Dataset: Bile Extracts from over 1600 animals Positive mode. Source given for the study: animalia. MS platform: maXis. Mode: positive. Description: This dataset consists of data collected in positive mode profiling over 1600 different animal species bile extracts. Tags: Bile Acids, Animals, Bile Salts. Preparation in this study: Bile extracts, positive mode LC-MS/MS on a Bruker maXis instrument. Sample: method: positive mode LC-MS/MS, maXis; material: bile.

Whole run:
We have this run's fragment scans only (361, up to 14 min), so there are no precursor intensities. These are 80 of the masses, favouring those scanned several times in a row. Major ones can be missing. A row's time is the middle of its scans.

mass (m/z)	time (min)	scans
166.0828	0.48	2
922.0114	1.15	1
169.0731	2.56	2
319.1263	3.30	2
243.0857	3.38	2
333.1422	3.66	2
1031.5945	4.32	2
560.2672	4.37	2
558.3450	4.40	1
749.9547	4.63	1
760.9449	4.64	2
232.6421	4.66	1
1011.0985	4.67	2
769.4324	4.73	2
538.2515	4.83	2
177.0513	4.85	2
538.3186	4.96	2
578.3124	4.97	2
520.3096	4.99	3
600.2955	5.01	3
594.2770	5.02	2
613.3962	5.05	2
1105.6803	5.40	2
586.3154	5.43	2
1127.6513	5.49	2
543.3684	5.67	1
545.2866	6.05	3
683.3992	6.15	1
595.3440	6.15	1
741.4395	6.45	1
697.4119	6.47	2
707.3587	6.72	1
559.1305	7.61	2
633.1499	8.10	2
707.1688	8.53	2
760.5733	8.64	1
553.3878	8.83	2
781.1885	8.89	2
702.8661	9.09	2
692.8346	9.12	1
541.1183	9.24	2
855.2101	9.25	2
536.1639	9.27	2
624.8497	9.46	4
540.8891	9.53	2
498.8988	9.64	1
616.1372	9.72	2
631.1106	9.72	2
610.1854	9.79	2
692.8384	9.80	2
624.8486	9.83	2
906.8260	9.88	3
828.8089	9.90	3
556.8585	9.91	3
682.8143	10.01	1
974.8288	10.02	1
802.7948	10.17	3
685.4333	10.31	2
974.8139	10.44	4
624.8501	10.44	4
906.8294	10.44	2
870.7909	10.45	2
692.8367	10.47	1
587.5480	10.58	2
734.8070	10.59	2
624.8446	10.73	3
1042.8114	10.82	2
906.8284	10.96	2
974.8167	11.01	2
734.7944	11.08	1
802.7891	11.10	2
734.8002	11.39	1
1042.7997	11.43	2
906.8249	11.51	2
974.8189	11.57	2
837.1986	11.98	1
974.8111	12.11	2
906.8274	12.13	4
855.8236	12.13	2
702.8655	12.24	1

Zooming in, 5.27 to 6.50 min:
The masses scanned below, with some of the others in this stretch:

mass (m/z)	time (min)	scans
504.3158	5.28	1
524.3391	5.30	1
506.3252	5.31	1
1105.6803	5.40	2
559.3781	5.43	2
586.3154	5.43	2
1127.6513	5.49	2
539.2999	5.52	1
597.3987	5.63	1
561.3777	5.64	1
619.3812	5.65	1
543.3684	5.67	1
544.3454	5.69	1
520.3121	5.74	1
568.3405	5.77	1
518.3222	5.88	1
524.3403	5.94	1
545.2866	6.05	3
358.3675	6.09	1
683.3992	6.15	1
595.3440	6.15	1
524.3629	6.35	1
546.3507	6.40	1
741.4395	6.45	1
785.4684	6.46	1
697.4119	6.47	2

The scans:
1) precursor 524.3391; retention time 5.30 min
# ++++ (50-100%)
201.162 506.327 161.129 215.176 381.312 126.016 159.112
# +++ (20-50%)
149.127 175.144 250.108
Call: Composition C29H50NO5S+; not identified further. This scan alone may not settle the call. Much of the strong signal is not assigned to this ion.

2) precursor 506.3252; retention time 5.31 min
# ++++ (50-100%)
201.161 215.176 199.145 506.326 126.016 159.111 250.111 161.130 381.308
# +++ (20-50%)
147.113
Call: Ion C29H48NO4S+, likely [M+H-2H2O]+ of C29H51NO6S; structure open. Much of the strong signal is not assigned to this ion.

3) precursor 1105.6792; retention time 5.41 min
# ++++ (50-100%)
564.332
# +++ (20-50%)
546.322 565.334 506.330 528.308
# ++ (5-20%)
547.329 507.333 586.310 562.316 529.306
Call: Tentative composition C58H102N2NaO12S2+. Much of the strong signal is not assigned to this ion.

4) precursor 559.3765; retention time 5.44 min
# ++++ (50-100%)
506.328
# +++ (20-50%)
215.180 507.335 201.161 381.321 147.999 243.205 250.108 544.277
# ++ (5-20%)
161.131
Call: Ion C29H55N2O6S+, likely [M+NH4]+ of C29H51NO6S; structure open. Likely class: Steroids and steroid derivatives.
Annotated peaks:
506.328 = C29H48NO4S+ (loss of 2 H2O + NH3)
381.321 = C24H45OS+ (loss of C5H10N2O5)
250.108 = C13H16NO4+
243.205 = C13H27N2O2+
215.180 = C16H23+
201.161 = C10H21N2O2+
161.131 = C12H17+
Possible structures for C29H51NO6S [M+NH4]+ (probability):
3alpha,7alpha-dihydroxy-5beta-cholestan-26-oyl taurine, CC(CCCC(C)C1CCC2C3C(O)CC4CC(O)CCC4(C)C3CCC12C)C(=O)NCCS(=O)(=O)O, p=40%
CC(C)OS(=O)(=O)CCNC(=O)CCC(C)C1CCC2C3C(O)CC4CC(O)CCC4(C)C3CCC12C, p=6%
CC(C)C(CS(=O)(=O)O)NC(=O)CCC(C)C1CCC2C3CCC4CC(O)CCC4(C)C3CC(O)C12C, p=3%
something else, p=51%

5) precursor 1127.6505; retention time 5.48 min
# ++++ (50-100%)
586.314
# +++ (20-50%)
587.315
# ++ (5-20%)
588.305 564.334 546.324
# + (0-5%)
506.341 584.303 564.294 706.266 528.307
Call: Composition C60H96NaO18+; not identified further. This ion alone may not settle the call. Much of the strong signal is not assigned to this ion.

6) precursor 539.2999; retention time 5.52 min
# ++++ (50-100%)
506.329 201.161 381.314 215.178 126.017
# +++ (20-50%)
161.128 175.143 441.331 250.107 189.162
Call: Ion C27H48NaO7S+, likely [M+Na]+ of C27H48O7S; structure open. This scan alone may not settle the call.
Annotated peaks:
441.331 = C27H46NaO3+ (loss of H2O4S)

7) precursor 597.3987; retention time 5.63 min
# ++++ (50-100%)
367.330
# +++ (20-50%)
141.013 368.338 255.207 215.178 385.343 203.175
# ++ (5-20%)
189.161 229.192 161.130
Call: Composition C33H57O9+; not identified further. This scan alone may not settle the call.

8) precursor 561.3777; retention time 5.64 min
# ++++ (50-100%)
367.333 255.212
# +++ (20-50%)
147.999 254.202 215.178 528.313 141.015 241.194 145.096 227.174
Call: Tentative composition C33H53O7+.
Annotated peaks:
367.333 = C27H43+ (loss of C6H10O7)
255.212 = C19H27+
241.194 = C18H25+
215.178 = C16H23+
Possible structures for C33H52O7 [M+H]+ (probability):
Vitamin D3 glucosiduronate, C=C1CCC(OC2OC(C(=O)O)C(O)C(O)C2O)CC1=CC=C1CCCC2(C)C1CCC2C(C)CCCC(C)C, p=29%
something else, p=71%

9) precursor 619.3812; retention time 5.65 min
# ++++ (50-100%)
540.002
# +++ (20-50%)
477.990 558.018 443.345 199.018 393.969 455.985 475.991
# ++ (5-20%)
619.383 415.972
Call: Tentative composition C33H56NaO9+. Much of the strong signal is not assigned to this ion.

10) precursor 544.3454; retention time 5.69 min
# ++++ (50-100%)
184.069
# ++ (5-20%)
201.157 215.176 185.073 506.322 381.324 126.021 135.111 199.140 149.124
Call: Tentative composition C29H52NO6S+. The selected precursor is its M+2 isotope peak.

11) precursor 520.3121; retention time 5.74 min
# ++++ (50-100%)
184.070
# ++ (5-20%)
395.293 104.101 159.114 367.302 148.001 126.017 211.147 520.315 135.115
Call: Tentative composition C24H50NNaO7P+. The selected precursor is its M+2 isotope peak.

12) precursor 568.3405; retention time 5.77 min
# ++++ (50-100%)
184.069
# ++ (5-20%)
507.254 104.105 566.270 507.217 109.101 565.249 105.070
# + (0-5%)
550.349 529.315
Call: Composition C30H51NO7P+; not identified further. Much of the strong signal is not assigned to this ion.

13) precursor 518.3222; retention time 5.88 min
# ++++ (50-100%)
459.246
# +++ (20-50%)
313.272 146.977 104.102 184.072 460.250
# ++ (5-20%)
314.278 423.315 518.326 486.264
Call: Probably LPC 16:0, C24H50NO7P, as [M+Na]+.
Annotated peaks:
518.326 = precursor
459.246 = C21H41NaO7P+ (loss of C3H9N)
313.272 = C19H37O3+

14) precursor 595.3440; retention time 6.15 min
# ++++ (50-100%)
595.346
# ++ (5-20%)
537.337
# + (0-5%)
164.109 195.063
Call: Tentative composition C32H51O10+. This scan alone may not settle the call.
Annotated peaks:
595.346 = precursor
537.337 = C30H49O8+ (loss of C2H2O2)
195.063 = C10H11O4+
Possible structures for C32H50O10 [M+H]+ (probability):
Strevertene B, CCC1C(=O)OC(C)C(C)C=CC=CC=CC=CC=CC(O)C(C(=O)O)C(O)CC(O)CCCC(O)CC(O)CC1O, p=10%
Irijimaside D, C=CCCC=CC=CC1CC(C)=CC(OC)CC2OC(O)(CC(OC3OC(C)C(O)C(O)C3OC)C2C)C(C)C(=O)O1, p=4%
something else, p=86%

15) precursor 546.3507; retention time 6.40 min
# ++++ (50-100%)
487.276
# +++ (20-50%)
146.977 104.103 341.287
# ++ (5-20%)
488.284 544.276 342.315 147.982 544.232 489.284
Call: A weak lead: LPC 18:0, C26H54NO7P, [M+Na]+.
Annotated peaks:
487.276 = C23H45NaO7P+ (loss of C3H9N)

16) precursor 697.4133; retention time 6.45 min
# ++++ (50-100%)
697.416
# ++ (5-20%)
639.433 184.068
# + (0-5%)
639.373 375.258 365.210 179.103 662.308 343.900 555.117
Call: Composition C35H62NaO12+; not identified further. This ion alone may not settle the call.

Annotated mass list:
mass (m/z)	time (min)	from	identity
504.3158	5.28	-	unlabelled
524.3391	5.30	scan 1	probably C29H50NO5S+ (the spectrum may be mixed)
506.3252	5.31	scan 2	probably C29H51NO6S [M+H-2H2O]+ (the spectrum may be mixed)
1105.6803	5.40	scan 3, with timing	probably [2M+Na]+ of the molecule that gives 559.3781 (C29H51NO6S)
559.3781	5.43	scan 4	probably C29H51NO6S [M+NH4]+
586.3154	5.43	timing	probably [M+2Na-H]+ of the molecule that gives 559.3781 (C29H51NO6S)
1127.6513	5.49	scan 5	probably C60H96NaO18+ (the spectrum may be mixed)
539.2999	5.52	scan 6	probably C27H48O7S [M+Na]+
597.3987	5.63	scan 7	probably C33H57O9+
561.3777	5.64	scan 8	tentatively C33H53O7+
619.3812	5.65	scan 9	tentatively C33H56NaO9+ (the spectrum may be mixed)
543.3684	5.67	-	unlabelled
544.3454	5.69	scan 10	perhaps an isotope peak of C29H52NO6S+
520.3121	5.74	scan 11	perhaps an isotope peak of C24H50NNaO7P+
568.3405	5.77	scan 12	probably C30H51NO7P+ (the spectrum may be mixed)
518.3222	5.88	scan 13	likely LPC 16:0, C24H50NO7P [M+Na]+
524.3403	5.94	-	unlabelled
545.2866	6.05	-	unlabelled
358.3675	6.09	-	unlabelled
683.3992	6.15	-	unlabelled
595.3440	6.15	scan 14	tentatively C32H51O10+
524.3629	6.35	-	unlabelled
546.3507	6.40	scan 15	tentatively LPC 18:0, C26H54NO7P [M+Na]+
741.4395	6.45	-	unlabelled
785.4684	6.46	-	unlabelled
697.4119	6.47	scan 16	probably C35H62NaO12+

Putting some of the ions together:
- At 5.43 min, 3 masses probably come from one molecule, C29H51NO6S: 559.3781 [M+NH4]+, 586.3154 [M+2Na-H]+ and 1105.6803 [2M+Na]+.